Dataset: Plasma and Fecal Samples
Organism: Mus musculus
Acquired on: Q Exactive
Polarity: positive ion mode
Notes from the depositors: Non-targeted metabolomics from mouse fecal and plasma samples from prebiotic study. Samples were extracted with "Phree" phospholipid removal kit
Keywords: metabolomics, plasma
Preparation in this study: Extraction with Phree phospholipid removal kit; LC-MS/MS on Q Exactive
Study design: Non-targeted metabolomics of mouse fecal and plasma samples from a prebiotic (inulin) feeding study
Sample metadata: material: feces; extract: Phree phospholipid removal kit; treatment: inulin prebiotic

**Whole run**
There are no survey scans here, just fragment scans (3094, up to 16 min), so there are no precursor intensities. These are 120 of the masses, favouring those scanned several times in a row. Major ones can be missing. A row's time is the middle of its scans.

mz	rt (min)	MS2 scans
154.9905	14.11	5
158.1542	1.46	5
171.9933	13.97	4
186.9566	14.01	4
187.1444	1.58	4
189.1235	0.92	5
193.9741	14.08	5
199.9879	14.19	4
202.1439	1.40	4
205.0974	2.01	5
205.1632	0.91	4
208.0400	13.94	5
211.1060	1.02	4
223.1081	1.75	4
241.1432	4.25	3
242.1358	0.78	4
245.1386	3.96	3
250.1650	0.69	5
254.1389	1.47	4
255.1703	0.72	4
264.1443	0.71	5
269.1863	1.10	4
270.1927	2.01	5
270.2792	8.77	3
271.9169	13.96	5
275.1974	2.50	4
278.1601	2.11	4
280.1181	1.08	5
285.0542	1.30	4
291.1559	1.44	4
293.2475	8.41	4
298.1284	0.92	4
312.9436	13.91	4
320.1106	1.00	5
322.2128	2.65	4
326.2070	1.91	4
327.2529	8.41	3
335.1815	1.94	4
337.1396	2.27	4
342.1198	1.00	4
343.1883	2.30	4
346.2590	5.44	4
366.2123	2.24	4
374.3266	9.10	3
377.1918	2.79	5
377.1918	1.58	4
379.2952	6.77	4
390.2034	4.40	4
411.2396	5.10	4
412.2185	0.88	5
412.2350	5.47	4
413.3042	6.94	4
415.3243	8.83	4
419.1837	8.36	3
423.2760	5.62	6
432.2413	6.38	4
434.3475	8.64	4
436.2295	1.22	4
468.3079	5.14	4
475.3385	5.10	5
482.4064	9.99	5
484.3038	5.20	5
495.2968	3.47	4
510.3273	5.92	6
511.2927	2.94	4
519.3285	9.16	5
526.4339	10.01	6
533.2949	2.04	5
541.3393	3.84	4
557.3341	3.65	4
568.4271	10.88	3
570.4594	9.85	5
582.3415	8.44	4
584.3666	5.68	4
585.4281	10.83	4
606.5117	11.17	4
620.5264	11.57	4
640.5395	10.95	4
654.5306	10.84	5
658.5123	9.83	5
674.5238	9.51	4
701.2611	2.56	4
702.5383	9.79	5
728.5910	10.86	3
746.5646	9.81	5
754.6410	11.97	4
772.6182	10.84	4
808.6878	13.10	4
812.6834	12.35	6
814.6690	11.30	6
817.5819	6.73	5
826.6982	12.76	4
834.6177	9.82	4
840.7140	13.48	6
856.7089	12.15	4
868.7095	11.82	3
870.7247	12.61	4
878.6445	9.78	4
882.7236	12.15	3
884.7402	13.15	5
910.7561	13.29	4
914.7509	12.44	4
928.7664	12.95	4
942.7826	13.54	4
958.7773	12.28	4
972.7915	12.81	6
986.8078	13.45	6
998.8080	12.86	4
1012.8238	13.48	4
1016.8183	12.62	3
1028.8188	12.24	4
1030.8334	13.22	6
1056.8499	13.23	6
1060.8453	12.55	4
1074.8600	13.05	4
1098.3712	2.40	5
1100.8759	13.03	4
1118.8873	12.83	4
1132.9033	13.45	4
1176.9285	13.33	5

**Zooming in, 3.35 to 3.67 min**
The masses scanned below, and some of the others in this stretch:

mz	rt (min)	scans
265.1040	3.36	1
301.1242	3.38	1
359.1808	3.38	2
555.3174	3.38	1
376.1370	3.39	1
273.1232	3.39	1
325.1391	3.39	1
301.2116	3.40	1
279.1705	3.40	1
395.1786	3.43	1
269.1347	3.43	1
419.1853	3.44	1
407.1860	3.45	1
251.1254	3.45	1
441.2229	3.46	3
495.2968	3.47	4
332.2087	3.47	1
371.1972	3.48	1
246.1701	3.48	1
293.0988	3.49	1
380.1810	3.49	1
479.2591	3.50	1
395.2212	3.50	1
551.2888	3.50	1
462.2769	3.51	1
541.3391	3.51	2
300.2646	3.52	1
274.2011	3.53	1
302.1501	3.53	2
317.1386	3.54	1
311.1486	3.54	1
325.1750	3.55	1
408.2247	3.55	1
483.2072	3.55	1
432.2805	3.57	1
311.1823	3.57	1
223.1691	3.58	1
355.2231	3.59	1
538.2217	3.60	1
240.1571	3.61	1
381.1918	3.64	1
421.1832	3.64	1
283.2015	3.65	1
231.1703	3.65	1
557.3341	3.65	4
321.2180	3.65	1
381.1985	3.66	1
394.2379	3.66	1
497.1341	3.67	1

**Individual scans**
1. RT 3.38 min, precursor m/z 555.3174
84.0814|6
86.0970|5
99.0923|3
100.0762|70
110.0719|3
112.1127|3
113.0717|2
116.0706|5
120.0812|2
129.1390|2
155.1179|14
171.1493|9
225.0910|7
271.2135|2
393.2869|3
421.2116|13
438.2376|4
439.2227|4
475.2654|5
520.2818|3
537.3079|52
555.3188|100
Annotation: Likely formula C30H42N4O6 ([M+H]+, ion C30H43N4O6+). A better scan would help confirm this. (p = 0.82).
Fragment ions: 84.0814: C5H10N+; 86.0970: C5H12N+; 99.0923: C5H11N2+; 100.0762: C5H10NO+; 110.0719: C5H8N3+; 116.0706: C5H10NO2+; 155.1179: C8H15N2O+; 171.1493: C9H19N2O+; 225.0910: C15H13O2+; 421.2116: C25H29N2O4+; 438.2376: C25H32N3O4+; 439.2227: C25H31N2O5+; 520.2818: C30H38N3O5+ (H2O + NH3 lost); 537.3079: C30H41N4O5+ (H2O lost); 555.3188: C30H43N4O6+ precursor

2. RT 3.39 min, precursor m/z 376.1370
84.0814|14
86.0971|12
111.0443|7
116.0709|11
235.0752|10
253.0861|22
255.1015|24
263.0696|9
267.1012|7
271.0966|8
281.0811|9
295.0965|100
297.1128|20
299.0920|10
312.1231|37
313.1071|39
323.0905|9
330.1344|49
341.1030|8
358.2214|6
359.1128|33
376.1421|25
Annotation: Ion formula C19H22NO7+; adduct and structure open. (p = 0.98).
Fragment ions: 84.0814: C5H10N+; 86.0971: C5H12N+; 111.0443: C6H7O2+; 116.0709: C5H10NO2+; 235.0752: C16H11O2+; 253.0861: C16H13O3+; 255.1015: C16H15O3+; 263.0696: C17H11O3+; 267.1012: C17H15O3+; 271.0966: C16H15O4+; 281.0811: C17H13O4+; 295.0965: C18H15O4+; 297.1128: C18H17O4+ (CH5NO3 lost); 299.0920: C17H15O5+ (C2H7NO2 lost); 312.1231: C18H18NO4+ (CH2O2 + H2O lost); 313.1071: C18H17O5+ (CH5NO2 lost); 323.0905: C19H15O5+ (2 H2O + NH3 lost); 330.1344: C18H20NO5+ (CH2O2 lost); 341.1030: C19H17O6+ (H2O + NH3 lost); 359.1128: C19H19O7+ (NH3 lost); 376.1421: C19H22NO7+ precursor

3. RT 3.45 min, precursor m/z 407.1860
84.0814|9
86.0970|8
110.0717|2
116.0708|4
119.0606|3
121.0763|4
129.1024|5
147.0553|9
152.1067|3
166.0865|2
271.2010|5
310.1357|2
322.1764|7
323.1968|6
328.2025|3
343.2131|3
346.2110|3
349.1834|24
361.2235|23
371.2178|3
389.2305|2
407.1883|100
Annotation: Low-mass fragments fit 129.1024 C6H13N2O+, 121.0763 C7H9N2+, 119.0606 C7H7N2+, 116.0708 C5H10NO2+, 86.0970 C5H12N+, 84.0814 C5H10N+. Commonly read as 86.0970 (leucine or isoleucine immonium), 84.0814 (lysine or pipecolate immonium), though other structures fit.

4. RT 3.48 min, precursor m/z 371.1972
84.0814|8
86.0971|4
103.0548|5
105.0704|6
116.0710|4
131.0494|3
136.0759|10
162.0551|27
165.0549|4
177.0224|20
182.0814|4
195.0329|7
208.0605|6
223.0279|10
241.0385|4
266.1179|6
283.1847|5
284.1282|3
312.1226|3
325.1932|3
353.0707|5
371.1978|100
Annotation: Best ion formula, uncertain: C21H27N2O4+. (p = 0.55).
Fragment ions: 84.0814: C5H10N+; 86.0971: C5H12N+; 103.0548: C8H7+; 105.0704: C8H9+; 116.0710: C5H10NO2+; 131.0494: C9H7O+; 136.0759: C8H10NO+; 162.0551: C9H8NO2+; 165.0549: C9H9O3+; 182.0814: C9H12NO3+; 208.0605: C10H10NO4+; 241.0385: C13H7NO4+•; 266.1179: C17H16NO2+; 284.1282: C17H18NO3+ (C4H9NO lost); 312.1226: C18H18NO4+ (C3H9N lost); 371.1978: C21H27N2O4+ precursor

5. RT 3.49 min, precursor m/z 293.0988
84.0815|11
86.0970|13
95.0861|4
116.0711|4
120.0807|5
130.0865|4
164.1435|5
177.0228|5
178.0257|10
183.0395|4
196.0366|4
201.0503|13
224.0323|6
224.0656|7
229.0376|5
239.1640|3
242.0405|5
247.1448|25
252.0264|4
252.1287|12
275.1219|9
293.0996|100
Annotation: Low-mass fragments fit 130.0865 C6H12NO2+, 116.0711 C5H10NO2+, 95.0861 C7H11+, 86.0970 C5H12N+, 84.0815 C5H10N+. Commonly read as 86.0970 (leucine or isoleucine immonium), 84.0815 (lysine or pipecolate immonium), though other structures fit.

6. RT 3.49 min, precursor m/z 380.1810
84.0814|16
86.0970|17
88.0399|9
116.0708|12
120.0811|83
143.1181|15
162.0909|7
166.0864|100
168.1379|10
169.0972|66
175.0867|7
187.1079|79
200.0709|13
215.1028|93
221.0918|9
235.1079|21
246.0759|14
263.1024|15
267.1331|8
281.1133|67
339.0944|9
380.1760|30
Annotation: Likely formula C18H25N3O6 ([M+H]+, ion C18H26N3O6+). (p = 0.98).
Structure candidates for C18H25N3O6 [M+H]+, most likely first: Val-Asp-Phe, CC(C)C(N)C(=O)NC(CC(=O)O)C(=O)NC(Cc1ccccc1)C(=O)O (43%); other (57%)
Fragment ions: 84.0814: C5H10N+; 86.0970: C5H12N+; 88.0399: C3H6NO2+; 116.0708: C5H10NO2+; 120.0811: C8H10N+; 143.1181: C7H15N2O+; 162.0909: C10H12NO+; 166.0864: C9H12NO2+; 168.1379: C10H18NO+; 169.0972: C8H13N2O2+; 175.0867: C10H11N2O+; 187.1079: C8H15N2O3+; 200.0709: C12H10NO2+; 215.1028: C9H15N2O4+; 221.0918: C11H13N2O3+; 235.1079: C12H15N2O3+; 246.0759: C13H12NO4+; 263.1024: C13H15N2O4+; 267.1331: C13H19N2O4+; 281.1133: C13H17N2O5+ (C5H9NO lost)

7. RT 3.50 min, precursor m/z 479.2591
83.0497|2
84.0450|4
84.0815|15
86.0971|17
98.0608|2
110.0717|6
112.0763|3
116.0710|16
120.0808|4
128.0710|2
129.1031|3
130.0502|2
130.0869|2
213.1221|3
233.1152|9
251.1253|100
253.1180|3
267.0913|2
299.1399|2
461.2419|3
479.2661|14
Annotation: Low-mass fragments fit 116.0710 C5H10NO2+, 110.0717 C5H8N3+, 86.0971 C5H12N+, 84.0815 C5H10N+. Commonly read as 86.0971 (leucine or isoleucine immonium), 84.0815 (lysine or pipecolate immonium), though other structures fit.

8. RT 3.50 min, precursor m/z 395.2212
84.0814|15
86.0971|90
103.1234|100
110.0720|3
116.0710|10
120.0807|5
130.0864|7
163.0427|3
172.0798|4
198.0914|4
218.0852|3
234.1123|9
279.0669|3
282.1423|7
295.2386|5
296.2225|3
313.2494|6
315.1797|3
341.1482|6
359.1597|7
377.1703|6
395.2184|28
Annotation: Low-mass fragments fit 130.0864 C6H12NO2+, 116.0710 C5H10NO2+, 103.1234 C5H15N2+, 86.0971 C5H12N+, 84.0814 C5H10N+. Commonly read as 86.0971 (leucine or isoleucine immonium), though other structures fit. Tentative formulas, best first: C17H35N2O6S+ 0.30.

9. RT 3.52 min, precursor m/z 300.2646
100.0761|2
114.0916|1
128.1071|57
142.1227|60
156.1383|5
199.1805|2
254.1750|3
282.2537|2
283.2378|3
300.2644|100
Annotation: Level 4: C16H33N3O2 | [M+H]+.
Fragment ions: 128.1071: C7H14NO+; 142.1227: C8H16NO+; 156.1383: C9H18NO+; 282.2537: C16H32N3O+ (H2O lost); 283.2378: C16H31N2O2+ (NH3 lost); 300.2644: C16H34N3O2+ precursor

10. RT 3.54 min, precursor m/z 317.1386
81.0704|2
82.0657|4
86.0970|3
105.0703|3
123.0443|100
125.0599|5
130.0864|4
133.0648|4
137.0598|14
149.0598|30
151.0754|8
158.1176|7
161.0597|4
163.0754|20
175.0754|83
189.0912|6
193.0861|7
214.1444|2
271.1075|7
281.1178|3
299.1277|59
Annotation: Ion formula C18H21O5+; adduct and structure open. (p = 1.00).
Fragment ions: 123.0443: C7H7O2+; 125.0599: C7H9O2+; 133.0648: C9H9O+; 137.0598: C8H9O2+; 149.0598: C9H9O2+; 151.0754: C9H11O2+; 163.0754: C10H11O2+; 175.0754: C11H11O2+; 189.0912: C12H13O2+; 193.0861: C11H13O3+; 299.1277: C18H19O4+ (H2O lost)

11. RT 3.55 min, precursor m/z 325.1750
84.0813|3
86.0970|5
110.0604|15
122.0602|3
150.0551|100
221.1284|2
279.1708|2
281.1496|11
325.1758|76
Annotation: Tentative formulas, best first: C16H25N2O5+ 0.79. Top candidate: [M+H]+ of C16H24N2O5. Under C16H25N2O5+: assigned product ions: 281.1496 C14H21N2O4+, 150.0551 C8H8NO2+, 110.0604 C6H8NO+, 86.0970 C5H12N+.

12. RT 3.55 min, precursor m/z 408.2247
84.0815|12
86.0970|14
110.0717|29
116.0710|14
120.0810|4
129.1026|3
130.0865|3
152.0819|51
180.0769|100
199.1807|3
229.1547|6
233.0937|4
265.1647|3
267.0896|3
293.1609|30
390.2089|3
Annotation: Likely formula C19H29N5O5 ([M+H]+, ion C19H30N5O5+). (p = 0.99).
Structure candidates for C19H29N5O5 [M+H]+, most likely first: CC(=O)NC(Cc1cnc[nH]1)C(=O)NC(CC(C)C)C(=O)N1CCCC1C(=O)O (in silico) (13%); CCC(C)C(NC(=O)C(Cc1cnc[nH]1)NC(C)=O)C(=O)N1CCCC1C(=O)O (in silico) (6%); other (81%)
Fragment ions: 84.0815: C5H10N+; 86.0970: C5H12N+; 110.0717: C5H8N3+; 116.0710: C5H10NO2+; 120.0810: C8H10N+; 152.0819: C7H10N3O+; 180.0769: C8H10N3O2+; 229.1547: C11H21N2O3+; 293.1609: C14H21N4O3+

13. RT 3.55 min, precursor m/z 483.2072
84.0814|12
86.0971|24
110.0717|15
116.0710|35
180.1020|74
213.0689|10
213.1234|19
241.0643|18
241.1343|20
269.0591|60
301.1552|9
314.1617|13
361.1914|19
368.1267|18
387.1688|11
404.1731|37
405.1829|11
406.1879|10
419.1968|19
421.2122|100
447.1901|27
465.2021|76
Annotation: Probably not a sample metabolite as such: calcium adduct ion, CaC18H36N4O7Na+. (p = 0.52)

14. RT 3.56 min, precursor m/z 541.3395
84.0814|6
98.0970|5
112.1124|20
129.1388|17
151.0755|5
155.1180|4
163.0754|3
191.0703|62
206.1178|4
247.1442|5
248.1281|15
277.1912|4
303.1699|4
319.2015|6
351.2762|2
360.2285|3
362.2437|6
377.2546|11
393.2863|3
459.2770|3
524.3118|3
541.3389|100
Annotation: Likely formula C30H44N4O5 ([M+H]+, ion C30H45N4O5+). (p = 0.90).
Fragment ions: 84.0814: C5H10N+; 98.0970: C6H12N+; 112.1124: C7H14N+; 129.1388: C7H17N2+; 151.0755: C9H11O2+; 155.1180: C8H15N2O+; 163.0754: C10H11O2+; 191.0703: C11H11O3+; 206.1178: C12H16NO2+; 247.1442: C14H19N2O2+; 248.1281: C14H18NO3+; 277.1912: C16H25N2O2+; 303.1699: C17H23N2O3+; 319.2015: C18H27N2O3+; 360.2285: C20H30N3O3+; 362.2437: C20H32N3O3+; 377.2546: C20H33N4O3+; 393.2863: C21H37N4O3+; 459.2770: C28H35N4O2+; 524.3118: C30H42N3O5+ (NH3 lost); 541.3389: C30H45N4O5+ precursor

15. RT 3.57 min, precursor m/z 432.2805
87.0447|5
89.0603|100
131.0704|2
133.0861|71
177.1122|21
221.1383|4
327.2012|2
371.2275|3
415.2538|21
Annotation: Likely Nonaethylene glycol, OCCOCCOCCOCCOCCOCCOCCOCCOCCO (C18H38O10, [M+NH4]+). (p = 0.88). Likely class: Organooxygen compounds.
Structure candidates for C18H38O10 [M+NH4]+, most likely first: Nonaethylene glycol, OCCOCCOCCOCCOCCOCCOCCOCCOCCO (88%); other (12%)
Fragment ions: 87.0447: C4H7O2+; 89.0603: C4H9O2+ (piece *CCOCCO); 133.0861: C6H13O3+ (piece *CCOCCOCCO); 177.1122: C8H17O4+ (piece *CCOCCOCCOCCO); 221.1383: C10H21O5+ (piece *CCOCCOCCOCCOCCO); 415.2538: C18H39O10+ (NH3 lost)

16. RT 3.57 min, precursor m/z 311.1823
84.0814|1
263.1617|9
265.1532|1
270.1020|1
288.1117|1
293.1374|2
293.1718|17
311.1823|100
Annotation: Best ion formula, uncertain: C15H28NaO5+. (p = 0.78).
Fragment ions: 263.1617: C14H24NaO3+ (CH4O2 lost); 293.1718: C15H26NaO4+ (H2O lost); 311.1823: C15H28NaO5+ precursor

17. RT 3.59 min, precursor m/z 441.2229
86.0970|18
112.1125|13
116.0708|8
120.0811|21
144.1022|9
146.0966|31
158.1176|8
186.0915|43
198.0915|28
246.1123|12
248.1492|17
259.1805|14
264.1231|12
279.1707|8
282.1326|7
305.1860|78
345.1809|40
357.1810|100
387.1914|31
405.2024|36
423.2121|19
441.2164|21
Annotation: Likely formula C21H32N2O8 ([M+H]+, ion C21H33N2O8+). (p = 0.86). Likely class: Carboxylic acids and derivatives.
Fragment ions: 86.0970: C5H12N+; 112.1125: C7H14N+; 116.0708: C5H10NO2+; 120.0811: C8H10N+; 144.1022: C7H14NO2+; 146.0966: C10H12N+; 158.1176: C8H16NO2+; 186.0915: C12H12NO+; 198.0915: C13H12NO+; 246.1123: C14H16NO3+; 248.1492: C11H22NO5+; 259.1805: C16H23N2O+; 264.1231: C14H18NO4+; 279.1707: C15H23N2O3+; 305.1860: C17H25N2O3+; 345.1809: C19H25N2O4+; 357.1810: C20H25N2O4+; 387.1914: C21H27N2O5+ (3 H2O lost); 405.2024: C21H29N2O6+ (2 H2O lost); 423.2121: C21H31N2O7+ (H2O lost)

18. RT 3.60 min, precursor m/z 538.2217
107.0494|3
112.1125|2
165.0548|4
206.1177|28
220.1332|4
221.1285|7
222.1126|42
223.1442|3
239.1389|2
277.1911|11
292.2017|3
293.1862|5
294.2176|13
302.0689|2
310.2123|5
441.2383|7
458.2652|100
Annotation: Likely formula C25H35N3O8S ([M+H]+, ion C25H36N3O8S+). (p = 0.92).
Fragment ions: 165.0548: C9H9O3+; 206.1177: C12H16NO2+; 220.1332: C13H18NO2+; 221.1285: C12H17N2O2+; 222.1126: C12H16NO3+; 277.1911: C16H25N2O2+; 293.1862: C16H25N2O3+; 294.2176: C16H28N3O2+; 310.2123: C16H28N3O3+; 441.2383: C25H33N2O5+ (H3NO3S lost); 458.2652: C25H36N3O5+ (SO3 lost)

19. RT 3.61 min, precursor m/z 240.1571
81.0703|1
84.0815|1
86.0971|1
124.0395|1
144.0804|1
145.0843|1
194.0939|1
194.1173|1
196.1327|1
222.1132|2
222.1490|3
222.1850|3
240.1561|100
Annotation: Ion formula C11H23NNaO3+; adduct and structure open. This ion alone may not settle the call.

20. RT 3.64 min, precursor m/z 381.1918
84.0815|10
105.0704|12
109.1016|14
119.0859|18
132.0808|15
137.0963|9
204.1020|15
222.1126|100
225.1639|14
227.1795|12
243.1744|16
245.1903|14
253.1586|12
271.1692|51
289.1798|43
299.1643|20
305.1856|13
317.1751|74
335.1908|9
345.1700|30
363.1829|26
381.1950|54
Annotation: Neutral losses: H2O to 363.1829, 2 H2O to 345.1700, CH2O2 + H2O to 317.1751. Tentative formulas, best first: C21H25N4O3+ 0.76. Top candidate: [M+H]+ of C21H24N4O3. Under C21H25N4O3+: peaks explained: 363.1829 C21H23N4O2+, 345.1700 C21H21N4O+, 299.1643 C19H23O3+, 271.1692 C18H23O2+, 253.1586 C18H21O+, 243.1744 C17H23O+, 227.1795 C17H23+, 225.1639 C17H21+, 222.1126 C12H16NO3+, 204.1020 C12H14NO2+, 137.0963 C9H13O+, 132.0808 C9H10N+, 119.0859 C9H11+, 109.1016 C8H13+, 105.0704 C8H9+, 84.0815 C5H10N+.

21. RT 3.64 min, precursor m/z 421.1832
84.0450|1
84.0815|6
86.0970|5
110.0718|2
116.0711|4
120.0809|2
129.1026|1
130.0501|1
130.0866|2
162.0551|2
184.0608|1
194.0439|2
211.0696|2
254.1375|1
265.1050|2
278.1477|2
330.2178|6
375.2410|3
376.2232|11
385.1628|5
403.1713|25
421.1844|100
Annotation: Neutral losses: 2 H2O to 385.1628. Low-mass fragments fit 130.0866 C6H12NO2+, 130.0501 C5H8NO3+, 129.1026 C6H13N2O+, 120.0809 C8H10N+, 116.0711 C5H10NO2+, 86.0970 C5H12N+, 84.0815 C5H10N+. Commonly read as 86.0970 (leucine or isoleucine immonium), 84.0815 (lysine or pipecolate immonium), though other structures fit.

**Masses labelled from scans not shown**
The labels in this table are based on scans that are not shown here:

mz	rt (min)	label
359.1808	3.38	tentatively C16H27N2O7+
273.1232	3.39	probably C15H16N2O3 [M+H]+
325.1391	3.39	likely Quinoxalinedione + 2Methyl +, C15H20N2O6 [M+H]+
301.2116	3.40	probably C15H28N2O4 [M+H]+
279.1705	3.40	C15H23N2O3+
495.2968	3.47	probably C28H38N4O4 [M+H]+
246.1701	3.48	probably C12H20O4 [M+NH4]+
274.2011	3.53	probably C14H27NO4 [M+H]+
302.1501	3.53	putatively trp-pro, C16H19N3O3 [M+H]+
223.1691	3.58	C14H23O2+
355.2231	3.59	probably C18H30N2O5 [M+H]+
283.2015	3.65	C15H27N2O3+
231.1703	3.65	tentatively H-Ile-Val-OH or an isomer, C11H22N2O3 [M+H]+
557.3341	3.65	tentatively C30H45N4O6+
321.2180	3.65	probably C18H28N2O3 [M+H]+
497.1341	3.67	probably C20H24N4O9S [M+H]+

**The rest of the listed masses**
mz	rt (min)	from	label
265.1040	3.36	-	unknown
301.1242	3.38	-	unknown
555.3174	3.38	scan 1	probably C30H42N4O6 [M+H]+
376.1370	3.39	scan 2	C19H22NO7+
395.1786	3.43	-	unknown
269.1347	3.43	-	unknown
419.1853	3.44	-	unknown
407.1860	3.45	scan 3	unknown
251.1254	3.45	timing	probably [M+Na]+ of the molecule that gives 246.1701 (C12H20O4)
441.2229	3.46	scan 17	probably C21H32N2O8 [M+H]+
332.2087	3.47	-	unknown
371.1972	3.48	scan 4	tentatively C21H27N2O4+
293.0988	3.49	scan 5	unknown
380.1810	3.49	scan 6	probably C18H25N3O6 [M+H]+
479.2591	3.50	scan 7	unknown
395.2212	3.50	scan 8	unknown
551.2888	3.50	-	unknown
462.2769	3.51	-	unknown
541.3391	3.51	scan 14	probably C30H44N4O5 [M+H]+
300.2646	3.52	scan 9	probably C16H33N3O2 [M+H]+
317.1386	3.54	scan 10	C18H21O5+
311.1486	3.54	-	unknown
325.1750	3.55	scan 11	unknown
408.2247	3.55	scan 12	probably C19H29N5O5 [M+H]+
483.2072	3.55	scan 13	probably a calcium adduct ion
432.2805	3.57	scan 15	likely Nonaethylene glycol, C18H38O10 [M+NH4]+, usually a lab contaminant
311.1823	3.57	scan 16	tentatively C15H28NaO5+
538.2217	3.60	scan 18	probably C25H35N3O8S [M+H]+
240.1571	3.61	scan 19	probably C11H23NNaO3+
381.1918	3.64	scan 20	unknown
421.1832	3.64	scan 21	unknown
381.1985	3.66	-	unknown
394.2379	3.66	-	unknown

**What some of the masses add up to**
- At 3.48 min, 2 masses probably come from one molecule, C12H20O4: 246.1701 [M+NH4]+ and 251.1254 [M+Na]+.